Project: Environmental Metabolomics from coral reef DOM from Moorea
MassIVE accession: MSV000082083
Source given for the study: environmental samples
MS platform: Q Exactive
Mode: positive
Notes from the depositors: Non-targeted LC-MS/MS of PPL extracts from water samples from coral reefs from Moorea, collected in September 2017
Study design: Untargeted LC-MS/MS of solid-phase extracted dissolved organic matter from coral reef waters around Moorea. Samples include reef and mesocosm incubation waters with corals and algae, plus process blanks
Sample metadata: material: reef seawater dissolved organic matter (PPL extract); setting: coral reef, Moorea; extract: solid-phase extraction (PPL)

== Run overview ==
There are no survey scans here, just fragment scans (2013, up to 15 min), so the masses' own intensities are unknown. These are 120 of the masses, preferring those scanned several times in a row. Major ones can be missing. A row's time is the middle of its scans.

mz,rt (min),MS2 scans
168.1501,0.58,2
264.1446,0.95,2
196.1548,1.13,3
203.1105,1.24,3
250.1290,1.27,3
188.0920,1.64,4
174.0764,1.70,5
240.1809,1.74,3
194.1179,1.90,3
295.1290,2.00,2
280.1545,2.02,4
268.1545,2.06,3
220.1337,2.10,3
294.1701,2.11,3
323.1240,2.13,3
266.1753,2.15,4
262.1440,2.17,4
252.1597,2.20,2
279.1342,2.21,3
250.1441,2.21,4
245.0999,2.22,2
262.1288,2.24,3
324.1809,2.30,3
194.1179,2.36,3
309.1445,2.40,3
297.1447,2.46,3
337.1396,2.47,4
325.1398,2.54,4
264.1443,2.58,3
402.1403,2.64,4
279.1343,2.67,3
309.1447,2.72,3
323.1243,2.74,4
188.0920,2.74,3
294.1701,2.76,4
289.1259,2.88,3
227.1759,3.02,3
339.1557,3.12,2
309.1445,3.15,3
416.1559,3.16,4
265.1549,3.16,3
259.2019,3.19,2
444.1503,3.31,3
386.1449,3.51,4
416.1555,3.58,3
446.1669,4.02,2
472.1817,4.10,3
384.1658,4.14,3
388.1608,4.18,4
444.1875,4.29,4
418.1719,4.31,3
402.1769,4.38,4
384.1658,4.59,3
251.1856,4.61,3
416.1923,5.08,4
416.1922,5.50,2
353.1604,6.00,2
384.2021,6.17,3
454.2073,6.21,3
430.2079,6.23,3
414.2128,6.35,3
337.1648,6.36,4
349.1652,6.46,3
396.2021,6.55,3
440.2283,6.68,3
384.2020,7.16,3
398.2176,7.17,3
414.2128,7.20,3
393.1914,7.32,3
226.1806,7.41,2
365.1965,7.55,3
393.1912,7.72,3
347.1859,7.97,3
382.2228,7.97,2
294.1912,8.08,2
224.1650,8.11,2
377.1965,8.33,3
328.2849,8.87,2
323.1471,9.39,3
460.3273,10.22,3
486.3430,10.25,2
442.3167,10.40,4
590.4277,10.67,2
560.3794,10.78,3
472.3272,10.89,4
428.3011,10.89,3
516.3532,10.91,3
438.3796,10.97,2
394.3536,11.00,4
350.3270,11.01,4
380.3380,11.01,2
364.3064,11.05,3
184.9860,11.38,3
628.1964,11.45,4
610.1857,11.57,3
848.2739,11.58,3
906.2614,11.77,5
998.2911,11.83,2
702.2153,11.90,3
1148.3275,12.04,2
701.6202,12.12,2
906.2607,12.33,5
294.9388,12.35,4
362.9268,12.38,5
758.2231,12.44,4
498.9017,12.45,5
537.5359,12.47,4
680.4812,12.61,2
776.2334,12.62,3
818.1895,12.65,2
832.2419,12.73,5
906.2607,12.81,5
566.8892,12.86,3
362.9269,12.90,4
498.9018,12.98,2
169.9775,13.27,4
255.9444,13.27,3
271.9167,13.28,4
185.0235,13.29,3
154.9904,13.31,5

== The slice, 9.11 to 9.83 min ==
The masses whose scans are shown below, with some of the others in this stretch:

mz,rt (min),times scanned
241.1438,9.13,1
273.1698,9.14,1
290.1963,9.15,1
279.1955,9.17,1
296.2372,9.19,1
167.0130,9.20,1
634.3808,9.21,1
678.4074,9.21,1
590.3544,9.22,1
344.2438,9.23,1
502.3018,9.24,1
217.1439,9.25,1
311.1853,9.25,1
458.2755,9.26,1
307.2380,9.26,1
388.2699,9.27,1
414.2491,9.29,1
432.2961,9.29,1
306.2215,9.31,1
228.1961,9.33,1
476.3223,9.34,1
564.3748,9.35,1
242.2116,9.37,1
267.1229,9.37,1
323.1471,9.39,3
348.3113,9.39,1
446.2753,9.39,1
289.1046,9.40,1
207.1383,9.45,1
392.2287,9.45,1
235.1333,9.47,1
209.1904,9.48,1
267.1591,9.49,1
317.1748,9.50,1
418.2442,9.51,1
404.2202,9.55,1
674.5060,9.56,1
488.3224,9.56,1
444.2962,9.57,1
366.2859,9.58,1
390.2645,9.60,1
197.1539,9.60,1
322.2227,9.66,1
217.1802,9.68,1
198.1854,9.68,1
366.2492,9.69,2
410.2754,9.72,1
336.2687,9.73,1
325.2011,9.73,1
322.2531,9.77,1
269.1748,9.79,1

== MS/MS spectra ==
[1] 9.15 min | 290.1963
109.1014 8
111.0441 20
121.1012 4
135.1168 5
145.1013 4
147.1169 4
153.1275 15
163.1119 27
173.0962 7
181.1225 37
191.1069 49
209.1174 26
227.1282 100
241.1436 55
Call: Level 3: related to the [M+NH4]+ ion of 4-Oxododecanedioic acid, O=C(O)CCCCCCCC(=O)CCC(=O)O, with +C2H4 (+28.0313 Da). Likely C14H24O5, observed as [M+NH4]+. The link is tentative.
Peak assignments:
109.1014 = C8H13+ loss of C6H15NO5
111.0441 = C6H7O2+
121.1012 = C9H13+
135.1168 = C10H15+
145.1013 = C11H13+
147.1169 = C11H15+
153.1275 = C10H17O+ loss of C4H11NO4
163.1119 = C11H15O+
173.0962 = C12H13O+
181.1225 = C11H17O2+
191.1069 = C12H15O2+
209.1174 = C12H17O3+
227.1282 = C12H19O4+

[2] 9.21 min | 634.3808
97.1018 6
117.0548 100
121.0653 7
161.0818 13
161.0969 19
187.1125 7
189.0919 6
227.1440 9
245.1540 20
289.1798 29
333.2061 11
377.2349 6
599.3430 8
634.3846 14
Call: Ion C31H56NO12+, likely [M+NH4]+ of C31H52O12; structure open. (p = 0.94).
Peak assignments:
97.1018 = C7H13+
117.0548 = C5H9O3+
121.0653 = C8H9O+
161.0818 = C7H13O4+
161.0969 = C11H13O+
187.1125 = C13H15O+
189.0919 = C12H13O2+
227.1440 = C16H19O+
245.1540 = C16H21O2+
289.1798 = C18H25O3+
333.2061 = C20H29O4+
599.3430 = C31H51O11+ loss of H2O + NH3
634.3846 = C31H56NO12+ (precursor)

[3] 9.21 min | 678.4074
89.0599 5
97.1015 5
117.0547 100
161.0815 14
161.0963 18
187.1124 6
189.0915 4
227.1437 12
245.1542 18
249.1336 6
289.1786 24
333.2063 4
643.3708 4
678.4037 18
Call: Ion C33H60NO13+, likely [M+NH4]+ of C33H56O13; structure open. (p = 0.98). Class: Benzene and substituted derivatives.
Peak assignments:
89.0599 = C4H9O2+
97.1015 = C7H13+
117.0547 = C5H9O3+
161.0815 = C7H13O4+
161.0963 = C11H13O+
187.1124 = C13H15O+
189.0915 = C12H13O2+
227.1437 = C16H19O+
245.1542 = C16H21O2+
249.1336 = C11H21O6+
333.2063 = C20H29O4+
643.3708 = C33H55O12+ loss of H2O + NH3
678.4037 = C33H60NO13+ (precursor)

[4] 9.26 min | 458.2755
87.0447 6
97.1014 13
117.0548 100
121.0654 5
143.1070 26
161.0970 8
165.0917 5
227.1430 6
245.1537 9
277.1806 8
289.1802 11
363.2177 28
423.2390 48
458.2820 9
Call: Ion C23H40NO8+, likely [M+NH4]+ of C23H36O8; structure open. (p = 0.97).
Peak assignments:
87.0447 = C4H7O2+
97.1014 = C7H13+
117.0548 = C5H9O3+
121.0654 = C8H9O+
143.1070 = C8H15O2+
161.0970 = C11H13O+
165.0917 = C10H13O2+
227.1430 = C16H19O+
245.1537 = C16H21O2+
277.1806 = C17H25O3+ loss of C6H15NO5
363.2177 = C21H31O5+
423.2390 = C23H35O7+ loss of H2O + NH3

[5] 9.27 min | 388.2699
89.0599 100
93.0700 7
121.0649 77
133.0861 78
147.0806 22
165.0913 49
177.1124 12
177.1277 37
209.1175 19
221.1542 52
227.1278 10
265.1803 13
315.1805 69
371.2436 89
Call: Ion C20H38NO6+, likely [M+NH4]+ of C20H34O6; structure open. (p = 1.00).
Structure candidates for C20H34O6 [M+NH4]+, most likely first:
CC(C)(C)c1ccc(OCCOCCOCCOCCOCCO)cc1 (in silico): 0.16
something else: 0.84
Peak assignments:
89.0599 = C4H9O2+
93.0700 = C7H9+
121.0649 = C8H9O+
133.0861 = C6H13O3+
147.0806 = C10H11O+
165.0913 = C10H13O2+
177.1124 = C8H17O4+
177.1277 = C12H17O+
209.1175 = C12H17O3+
227.1278 = C12H19O4+ loss of C8H19NO2
315.1805 = C16H27O6+ loss of C4H11N
371.2436 = C20H35O6+ loss of NH3

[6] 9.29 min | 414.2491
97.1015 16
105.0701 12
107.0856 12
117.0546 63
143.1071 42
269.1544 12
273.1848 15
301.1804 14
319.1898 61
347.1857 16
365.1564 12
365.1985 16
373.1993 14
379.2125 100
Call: Ion C21H36NO7+, likely [M+NH4]+ of C21H32O7; structure open. (p = 0.95).
Peak assignments:
97.1015 = C7H13+
105.0701 = C8H9+
107.0856 = C8H11+
117.0546 = C5H9O3+
143.1071 = C8H15O2+
269.1544 = C18H21O2+
273.1848 = C18H25O2+
301.1804 = C19H25O3+
319.1898 = C19H27O4+
347.1857 = C20H27O5+
379.2125 = C21H31O6+ loss of H2O + NH3

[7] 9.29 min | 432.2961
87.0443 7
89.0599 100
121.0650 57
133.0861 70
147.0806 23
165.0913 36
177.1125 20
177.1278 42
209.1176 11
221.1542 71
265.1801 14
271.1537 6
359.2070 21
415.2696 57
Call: Ion C22H42NO7+, likely [M+NH4]+ of C22H38O7; structure open. (p = 1.00).
Structure candidates for C22H38O7 [M+NH4]+, most likely first:
CC(C)(C)c1ccc(OCCOCCOCCOCCOCCOCCO)cc1 (in silico): 0.13
something else: 0.87
Peak assignments:
87.0443 = C4H7O2+
89.0599 = C4H9O2+
121.0650 = C8H9O+
133.0861 = C6H13O3+
147.0806 = C10H11O+
165.0913 = C10H13O2+
177.1125 = C8H17O4+
177.1278 = C12H17O+
209.1176 = C12H17O3+
221.1542 = C14H21O2+
271.1537 = C14H23O5+ loss of C8H19NO2
359.2070 = C18H31O7+ loss of C4H11N
415.2696 = C22H39O7+ loss of NH3

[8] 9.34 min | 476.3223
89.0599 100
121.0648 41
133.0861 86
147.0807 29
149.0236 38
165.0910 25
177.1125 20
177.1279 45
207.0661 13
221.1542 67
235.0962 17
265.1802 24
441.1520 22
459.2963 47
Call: Ion C24H46NO8+, likely [M+NH4]+ of C24H42O8; structure open. (p = 0.96).
Structure candidates for C24H42O8 [M+NH4]+, most likely first:
CC(C)(C)c1ccc(OCCOCCOCCOCCOCCOCCOCCO)cc1 (in silico): 0.12
CCC(C)c1ccc(OCCOCCOCCOCCOCCOCCOCCO)cc1 (in silico): 0.03
something else: 0.85
Peak assignments:
89.0599 = C4H9O2+
121.0648 = C8H9O+
133.0861 = C6H13O3+
147.0807 = C10H11O+
149.0236 = C8H5O3+
165.0910 = C10H13O2+
177.1125 = C8H17O4+
177.1279 = C12H17O+
207.0661 = C11H11O4+
221.1542 = C14H21O2+
235.0962 = C13H15O4+
459.2963 = C24H43O8+ loss of NH3

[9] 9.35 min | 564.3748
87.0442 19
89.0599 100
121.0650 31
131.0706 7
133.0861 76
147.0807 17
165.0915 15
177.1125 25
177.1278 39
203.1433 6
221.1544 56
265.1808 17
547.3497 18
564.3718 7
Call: Ion C28H54NO10+, likely [M+NH4]+ of C28H50O10; structure open. (p = 0.98).
Structure candidates for C28H50O10 [M+NH4]+, most likely first:
CC(C)(C)c1ccc(OCCOCCOCCOCCOCCOCCOCCOCCOCCO)cc1 (in silico): 0.14
something else: 0.86
Peak assignments:
87.0442 = C4H7O2+
89.0599 = C4H9O2+
121.0650 = C8H9O+
131.0706 = C6H11O3+
133.0861 = C6H13O3+
147.0807 = C10H11O+
165.0915 = C10H13O2+
177.1125 = C8H17O4+
177.1278 = C12H17O+
203.1433 = C14H19O+
221.1544 = C14H21O2+
265.1808 = C16H25O3+
547.3497 = C28H51O10+ loss of NH3
564.3718 = C28H54NO10+ (precursor)

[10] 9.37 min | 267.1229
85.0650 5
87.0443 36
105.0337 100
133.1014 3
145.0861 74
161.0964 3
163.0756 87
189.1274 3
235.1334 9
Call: Ion C14H19O5+, likely [M+H]+ of C14H18O5; structure open. (p = 0.95). Class: Benzene and substituted derivatives.
Peak assignments:
85.0650 = C5H9O+ loss of C9H10O4
87.0443 = C4H7O2+ loss of C10H12O3
105.0337 = C7H5O+ loss of C7H14O4
145.0861 = C7H13O3+ loss of C7H6O2
163.0756 = C10H11O2+ loss of C4H8O3

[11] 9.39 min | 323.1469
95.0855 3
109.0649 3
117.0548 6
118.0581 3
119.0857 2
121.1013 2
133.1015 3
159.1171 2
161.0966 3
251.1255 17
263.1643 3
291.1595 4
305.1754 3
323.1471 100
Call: Best ion formula, uncertain: C15H24NaO6+. (p = 0.81).
Peak assignments:
95.0855 = C7H11+
109.0649 = C7H9O+
117.0548 = C5H9O3+
119.0857 = C9H11+
121.1013 = C9H13+
133.1015 = C10H13+ loss of C5H11NaO6
159.1171 = C12H15+
161.0966 = C11H13O+
251.1255 = C12H20NaO4+ loss of C3H4O2
323.1471 = C15H24NaO6+ (precursor)

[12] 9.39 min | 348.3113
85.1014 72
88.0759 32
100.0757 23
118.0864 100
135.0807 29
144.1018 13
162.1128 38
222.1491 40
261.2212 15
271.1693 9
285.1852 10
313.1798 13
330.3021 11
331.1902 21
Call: Ion C19H42NO4+, likely [M+H]+ of C19H41NO4; structure open. (p = 0.86).
Structure candidates for C19H41NO4 [M+H]+, most likely first:
1-[bis(2-hydroxyethyl)amino]-3-dodecoxypropan-2-ol, CCCCCCCCCCCCOCC(O)CN(CCO)CCO: 0.27
something else: 0.73
Peak assignments:
85.1014 = C6H13+
88.0759 = C4H10NO+
100.0757 = C5H10NO+
118.0864 = C5H12NO2+
135.0807 = C9H11O+
144.1018 = C7H14NO2+
162.1128 = C7H16NO3+ loss of C12H26O
330.3021 = C19H40NO3+ loss of H2O

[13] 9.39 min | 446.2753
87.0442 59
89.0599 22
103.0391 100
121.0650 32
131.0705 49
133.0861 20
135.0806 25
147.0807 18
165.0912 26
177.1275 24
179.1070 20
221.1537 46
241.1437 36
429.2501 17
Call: Ion C22H40NO8+, likely [M+NH4]+ of C22H36O8; structure open. (p = 0.98).
Peak assignments:
87.0442 = C4H7O2+
89.0599 = C4H9O2+
103.0391 = C4H7O3+
121.0650 = C8H9O+
131.0705 = C6H11O3+
133.0861 = C6H13O3+
135.0806 = C9H11O+
147.0807 = C10H11O+
165.0912 = C10H13O2+
177.1275 = C12H17O+
179.1070 = C11H15O2+
221.1537 = C14H21O2+
241.1437 = C13H21O4+
429.2501 = C22H37O8+ loss of NH3

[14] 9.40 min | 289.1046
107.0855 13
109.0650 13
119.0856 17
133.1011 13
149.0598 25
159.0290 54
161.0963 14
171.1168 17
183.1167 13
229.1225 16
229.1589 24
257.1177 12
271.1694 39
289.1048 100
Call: Elutes with scan 10, and the two masses fit one molecule, C14H18O5, as [M+H]+ there and [M+Na]+ here. That would make the ion C14H18NaO5+.
Peak assignments:
107.0855 = C8H11+ loss of C6H7NaO5
109.0650 = C7H9O+ loss of C7H9NaO4
119.0856 = C9H11+ loss of C5H7NaO5
133.1011 = C10H13+ loss of C4H5NaO5
149.0598 = C9H9O2+ loss of C5H9NaO3
159.0290 = C6H7O5+ loss of C8H11Na
161.0963 = C11H13O+ loss of C3H5NaO4
171.1168 = C13H15+ loss of CH3NaO5
289.1048 = C14H18NaO5+ (precursor)

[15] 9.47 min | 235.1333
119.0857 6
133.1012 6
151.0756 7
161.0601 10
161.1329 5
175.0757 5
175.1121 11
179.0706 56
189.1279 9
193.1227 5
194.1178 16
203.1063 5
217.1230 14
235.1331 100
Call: The ion is C14H19O3+. (p = 1.00).
Peak assignments:
119.0857 = C9H11+ loss of C5H8O3
133.1012 = C10H13+ loss of C4H6O3
151.0756 = C9H11O2+ loss of C5H8O
161.0601 = C10H9O2+ loss of C4H10O
161.1329 = C12H17+ loss of C2H2O3
175.0757 = C11H11O2+ loss of C3H8O
175.1121 = C12H15O+ loss of C2H4O2
179.0706 = C10H11O3+ loss of C4H8
189.1279 = C13H17O+ loss of CH2O2
193.1227 = C12H17O2+ loss of C2H2O
203.1063 = C13H15O2+ loss of CH4O
217.1230 = C14H17O2+ loss of H2O
235.1331 = C14H19O3+ (precursor)

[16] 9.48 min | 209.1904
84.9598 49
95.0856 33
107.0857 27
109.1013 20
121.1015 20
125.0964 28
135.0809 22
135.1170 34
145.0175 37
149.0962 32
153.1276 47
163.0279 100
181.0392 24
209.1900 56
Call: The ion is C14H25O+. This scan alone may not settle the call.

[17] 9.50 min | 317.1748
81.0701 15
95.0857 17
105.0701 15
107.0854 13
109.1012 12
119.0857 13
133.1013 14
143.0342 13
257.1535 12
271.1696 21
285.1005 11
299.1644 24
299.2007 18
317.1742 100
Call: The ion is C19H25O4+. (p = 1.00).
Peak assignments:
81.0701 = C6H9+
95.0857 = C7H11+
105.0701 = C8H9+
107.0854 = C8H11+
109.1012 = C8H13+
119.0857 = C9H11+ loss of C10H14O4
133.1013 = C10H13+ loss of C9H12O4
143.0342 = C6H7O4+ loss of C13H18
257.1535 = C17H21O2+ loss of C2H4O2
271.1696 = C18H23O2+ loss of CH2O2
299.1644 = C19H23O3+ loss of H2O
317.1742 = C19H25O4+ (precursor)

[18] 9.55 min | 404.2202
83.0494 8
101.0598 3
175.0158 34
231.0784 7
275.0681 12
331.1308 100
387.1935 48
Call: Reads as metal adduct ion. (p = 0.57)

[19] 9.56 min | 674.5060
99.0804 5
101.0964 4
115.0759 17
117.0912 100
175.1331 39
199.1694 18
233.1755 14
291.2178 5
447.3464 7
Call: [M+NH4]+ of C33H68O12, probably PPG (11), CC(O)COC(C)COC(C)COC(C)COC(C)COC(C)COC(C)COC(C)COC(C)COC(C)COC(C)CO. (p = 0.70). Class: Organooxygen compounds.
Structure candidates for C33H68O12 [M+NH4]+, most likely first:
PPG (11), CC(O)COC(C)COC(C)COC(C)COC(C)COC(C)COC(C)COC(C)COC(C)COC(C)COC(C)CO: 0.70
something else: 0.30
Peak assignments:
99.0804 = C6H11O+
101.0964 = C6H13O+
115.0759 = C6H11O2+
117.0912 = C6H13O2+
175.1331 = C9H19O3+
199.1694 = C12H23O2+
233.1755 = C12H25O4+
291.2178 = C15H31O5+

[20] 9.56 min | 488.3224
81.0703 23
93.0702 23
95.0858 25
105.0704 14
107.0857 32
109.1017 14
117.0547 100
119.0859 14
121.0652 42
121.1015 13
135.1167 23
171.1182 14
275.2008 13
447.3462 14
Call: Best ion formula, uncertain: C25H46NO8+. (p = 0.54).
Peak assignments:
81.0703 = C6H9+
93.0702 = C7H9+
95.0858 = C7H11+
105.0704 = C8H9+
107.0857 = C8H11+
109.1017 = C8H13+
117.0547 = C5H9O3+
119.0859 = C9H11+
121.0652 = C8H9O+
121.1015 = C9H13+
135.1167 = C10H15+

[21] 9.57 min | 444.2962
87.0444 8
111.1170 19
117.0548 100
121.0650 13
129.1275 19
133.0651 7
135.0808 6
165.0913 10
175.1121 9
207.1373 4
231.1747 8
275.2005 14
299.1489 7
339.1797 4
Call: Ion C23H42NO7+, likely [M+NH4]+ of C23H38O7; structure open. (p = 0.99).
Peak assignments:
87.0444 = C4H7O2+
111.1170 = C8H15+
117.0548 = C5H9O3+
121.0650 = C8H9O+
129.1275 = C8H17O+
133.0651 = C9H9O+
135.0808 = C9H11O+
165.0913 = C10H13O2+
175.1121 = C12H15O+
231.1747 = C16H23O+
299.1489 = C15H23O6+ loss of C8H19NO

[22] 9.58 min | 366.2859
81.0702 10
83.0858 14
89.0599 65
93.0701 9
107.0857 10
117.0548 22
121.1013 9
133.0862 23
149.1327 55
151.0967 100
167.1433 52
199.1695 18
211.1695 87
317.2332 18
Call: [M+NH4]+ of C18H36O6; a weak lead is 2-[2-[2-(2-hydroxyethoxy)ethoxy]ethoxy]ethyl decanoate, CCCCCCCCCC(=O)OCCOCCOCCOCCO or something close to it. (p = 0.51).
Peak assignments:
81.0702 = C6H9+
83.0858 = C6H11+
89.0599 = C4H9O2+
93.0701 = C7H9+
107.0857 = C8H11+
117.0548 = C5H9O3+
121.1013 = C9H13+
133.0862 = C6H13O3+
149.1327 = C11H17+
151.0967 = C6H15O4+
167.1433 = C11H19O+
199.1695 = C12H23O2+
317.2332 = C17H33O5+

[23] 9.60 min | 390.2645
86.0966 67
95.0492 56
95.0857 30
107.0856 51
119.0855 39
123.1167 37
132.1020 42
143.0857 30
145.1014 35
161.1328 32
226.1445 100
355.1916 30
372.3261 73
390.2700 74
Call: Small ions: 161.1328 C12H17+, 145.1014 C11H13+, 143.0857 C11H11+, 132.1020 C6H14NO2+, 123.1167 C9H15+, 119.0855 C9H11+, 107.0856 C8H11+, 95.0857 C7H11+, 95.0492 C6H7O+, 86.0966 C5H12N+. Commonly read as 86.0966 (leucine or isoleucine immonium), though other structures fit.

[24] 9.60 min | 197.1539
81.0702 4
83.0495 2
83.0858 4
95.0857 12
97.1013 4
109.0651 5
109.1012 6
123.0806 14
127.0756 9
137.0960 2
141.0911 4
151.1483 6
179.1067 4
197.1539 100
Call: The ion is C12H21O2+. (p = 1.00).
Peak assignments:
81.0702 = C6H9+ loss of C6H12O2
83.0495 = C5H7O+ loss of C7H14O
83.0858 = C6H11+ loss of C6H10O2
95.0857 = C7H11+ loss of C5H10O2
97.1013 = C7H13+ loss of C5H8O2
109.0651 = C7H9O+ loss of C5H12O
109.1012 = C8H13+ loss of C4H8O2
123.0806 = C8H11O+ loss of C4H10O
127.0756 = C7H11O2+ loss of C5H10
137.0960 = C9H13O+ loss of C3H8O
141.0911 = C8H13O2+ loss of C4H8
151.1483 = C11H19+ loss of CH2O2
197.1539 = C12H21O2+ (precursor)

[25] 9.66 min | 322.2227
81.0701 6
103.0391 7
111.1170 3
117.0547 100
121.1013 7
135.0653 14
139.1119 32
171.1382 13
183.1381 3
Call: The ion is C15H32NO6+. (p = 1.00).
Peak assignments:
81.0701 = C6H9+
103.0391 = C4H7O3+
117.0547 = C5H9O3+
121.1013 = C9H13+
135.0653 = C5H11O4+ loss of C10H21NO2
139.1119 = C9H15O+
171.1382 = C10H19O2+ loss of C5H13NO4

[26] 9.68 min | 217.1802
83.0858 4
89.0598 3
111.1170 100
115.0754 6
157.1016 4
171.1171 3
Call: Ion C12H25O3+, likely [M+H]+ of C12H24O3; structure open. (p = 0.97).
Peak assignments:
111.1170 = C8H15+ loss of C4H10O3
115.0754 = C6H11O2+ loss of C6H14O

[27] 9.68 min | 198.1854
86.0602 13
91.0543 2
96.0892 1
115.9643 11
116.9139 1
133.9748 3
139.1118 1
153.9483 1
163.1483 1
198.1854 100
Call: [M+H]+ of C12H23NO; best candidate, uncertain: N-Octyl-2-pyrrolidone, CCCCCCCCN1CCCC1=O. (p = 0.65).
Structure candidates for C12H23NO [M+H]+, most likely first:
N-Octyl-2-pyrrolidone, CCCCCCCCN1CCCC1=O: 0.65
N-octylbut-2-enamide, CC=CC(=O)NCCCCCCCC: 0.04
something else: 0.31
Peak assignments:
86.0602 = C4H8NO+ loss of C8H16
91.0543 = C7H7+
139.1118 = C9H15O+ loss of C3H9N
163.1483 = C12H19+ loss of H2O + NH3
198.1854 = C12H24NO+ (precursor)

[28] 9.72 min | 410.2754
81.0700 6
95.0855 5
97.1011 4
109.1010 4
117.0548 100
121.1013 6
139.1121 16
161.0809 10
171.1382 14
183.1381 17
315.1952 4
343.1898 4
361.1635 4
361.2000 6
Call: Ion C19H40NO8+, likely [M+NH4]+ of C19H36O8; structure open. (p = 0.83).
Peak assignments:
81.0700 = C6H9+
95.0855 = C7H11+
97.1011 = C7H13+
109.1010 = C8H13+
117.0548 = C5H9O3+
121.1013 = C9H13+
139.1121 = C9H15O+
161.0809 = C7H13O4+
171.1382 = C10H19O2+
183.1381 = C11H19O2+

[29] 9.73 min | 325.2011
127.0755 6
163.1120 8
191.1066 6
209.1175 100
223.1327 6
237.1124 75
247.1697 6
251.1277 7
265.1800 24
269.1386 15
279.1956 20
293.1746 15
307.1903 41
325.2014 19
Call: The ion is C18H29O5+. (p = 0.97).
Peak assignments:
127.0755 = C7H11O2+ loss of C11H18O3
163.1120 = C11H15O+ loss of C7H14O4
191.1066 = C12H15O2+ loss of C6H14O3
209.1175 = C12H17O3+ loss of C6H12O2
223.1327 = C13H19O3+ loss of C5H10O2
237.1124 = C13H17O4+ loss of C5H12O
247.1697 = C16H23O2+ loss of C2H6O3
251.1277 = C14H19O4+ loss of C4H10O
265.1800 = C16H25O3+ loss of C2H4O2
269.1386 = C14H21O5+ loss of C4H8
279.1956 = C17H27O3+ loss of CH2O2
293.1746 = C17H25O4+ loss of CH4O
307.1903 = C18H27O4+ loss of H2O
325.2014 = C18H29O5+ (precursor)

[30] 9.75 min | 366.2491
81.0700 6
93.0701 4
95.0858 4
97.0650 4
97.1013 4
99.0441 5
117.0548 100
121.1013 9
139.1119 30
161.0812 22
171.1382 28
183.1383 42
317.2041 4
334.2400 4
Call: Ion C17H36NO7+, likely [M+NH4]+ of C17H32O7; structure open. (p = 0.98).
Peak assignments:
81.0700 = C6H9+
95.0858 = C7H11+
99.0441 = C5H7O2+
117.0548 = C5H9O3+
121.1013 = C9H13+
139.1119 = C9H15O+
161.0812 = C7H13O4+
171.1382 = C10H19O2+ loss of C7H17NO5
183.1383 = C11H19O2+

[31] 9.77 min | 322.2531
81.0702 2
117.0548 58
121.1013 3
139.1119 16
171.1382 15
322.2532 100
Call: Small ions: 121.1013 C9H13+, 117.0548 C5H9O3+.

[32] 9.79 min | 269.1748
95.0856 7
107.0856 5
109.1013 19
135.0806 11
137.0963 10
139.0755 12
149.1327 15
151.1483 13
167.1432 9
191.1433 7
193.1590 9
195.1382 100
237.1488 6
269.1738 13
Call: Ion C15H25O4+, likely [M+H]+ of C15H24O4; structure open. (p = 0.91).
Peak assignments:
95.0856 = C7H11+ loss of C8H14O4
107.0856 = C8H11+ loss of C7H14O4
109.1013 = C8H13+ loss of C7H12O4
135.0806 = C9H11O+ loss of C6H14O3
137.0963 = C9H13O+ loss of C6H12O3
139.0755 = C8H11O2+ loss of C7H14O2
149.1327 = C11H17+ loss of C4H8O4
151.1483 = C11H19+ loss of C4H6O4
167.1432 = C11H19O+ loss of C4H6O3
191.1433 = C13H19O+ loss of C2H6O3
193.1590 = C13H21O+ loss of C2H4O3
195.1382 = C12H19O2+ loss of C3H6O2
237.1488 = C14H21O3+ loss of CH4O
269.1738 = C15H25O4+ (precursor)

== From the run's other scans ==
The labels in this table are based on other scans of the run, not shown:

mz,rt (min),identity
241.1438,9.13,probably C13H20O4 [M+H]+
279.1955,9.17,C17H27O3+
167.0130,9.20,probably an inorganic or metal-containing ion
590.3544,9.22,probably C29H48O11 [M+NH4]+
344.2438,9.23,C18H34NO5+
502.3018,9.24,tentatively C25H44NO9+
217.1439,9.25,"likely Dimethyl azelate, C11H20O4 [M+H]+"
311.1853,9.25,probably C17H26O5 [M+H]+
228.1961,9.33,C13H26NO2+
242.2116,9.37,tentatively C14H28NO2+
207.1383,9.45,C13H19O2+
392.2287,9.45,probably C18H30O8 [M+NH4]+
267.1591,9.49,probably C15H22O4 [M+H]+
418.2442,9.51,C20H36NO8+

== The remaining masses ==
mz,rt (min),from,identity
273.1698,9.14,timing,probably [M+H]+ of the molecule that gives 290.1963 (C14H24O5)
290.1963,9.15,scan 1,probably C14H24O5 [M+NH4]+
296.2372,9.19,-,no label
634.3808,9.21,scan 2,probably C31H52O12 [M+NH4]+
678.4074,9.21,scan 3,probably C33H56O13 [M+NH4]+
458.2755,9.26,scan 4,probably C23H36O8 [M+NH4]+
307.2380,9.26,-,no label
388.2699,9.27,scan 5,probably C20H34O6 [M+NH4]+
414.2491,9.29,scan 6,probably C21H32O7 [M+NH4]+
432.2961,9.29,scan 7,probably C22H38O7 [M+NH4]+
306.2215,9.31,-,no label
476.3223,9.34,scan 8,probably C24H42O8 [M+NH4]+
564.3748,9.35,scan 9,probably C28H50O10 [M+NH4]+
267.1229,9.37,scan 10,probably C14H18O5 [M+H]+
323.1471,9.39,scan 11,tentatively C15H24NaO6+
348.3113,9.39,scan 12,probably C19H41NO4 [M+H]+
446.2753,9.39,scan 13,probably C22H36O8 [M+NH4]+
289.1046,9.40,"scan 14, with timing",probably [M+Na]+ of the molecule that gives 267.1229 (C14H18O5)
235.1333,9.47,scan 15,C14H19O3+
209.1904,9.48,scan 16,probably C14H25O+
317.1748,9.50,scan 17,C19H25O4+
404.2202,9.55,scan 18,probably a metal adduct ion
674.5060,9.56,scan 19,"likely PPG (11), C33H68O12 [M+NH4]+, usually a lab contaminant"
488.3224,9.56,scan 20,tentatively C25H46NO8+
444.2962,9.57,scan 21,probably C23H38O7 [M+NH4]+
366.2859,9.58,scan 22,"tentatively 2-[2-[2-(2-hydroxyethoxy)ethoxy]ethoxy]ethyl decanoate or an isomer, C18H36O6 [M+NH4]+, usually a lab contaminant"
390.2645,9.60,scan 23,no label
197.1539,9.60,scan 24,C12H21O2+
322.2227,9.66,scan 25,C15H32NO6+
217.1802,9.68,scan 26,probably C12H24O3 [M+H]+
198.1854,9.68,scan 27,"tentatively N-Octyl-2-pyrrolidone, C12H23NO [M+H]+, usually a lab contaminant"
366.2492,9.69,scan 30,probably C17H32O7 [M+NH4]+
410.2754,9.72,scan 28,probably C19H36O8 [M+NH4]+
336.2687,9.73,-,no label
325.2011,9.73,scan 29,C18H29O5+
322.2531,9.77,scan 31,no label
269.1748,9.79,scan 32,probably C15H24O4 [M+H]+

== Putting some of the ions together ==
- At 9.15 min, 2 masses probably come from one molecule, C14H24O5: 290.1963 [M+NH4]+ and 273.1698 [M+H]+.
- At 9.37 min, 2 masses probably come from one molecule, C14H18O5: 267.1229 [M+H]+ and 289.1046 [M+Na]+.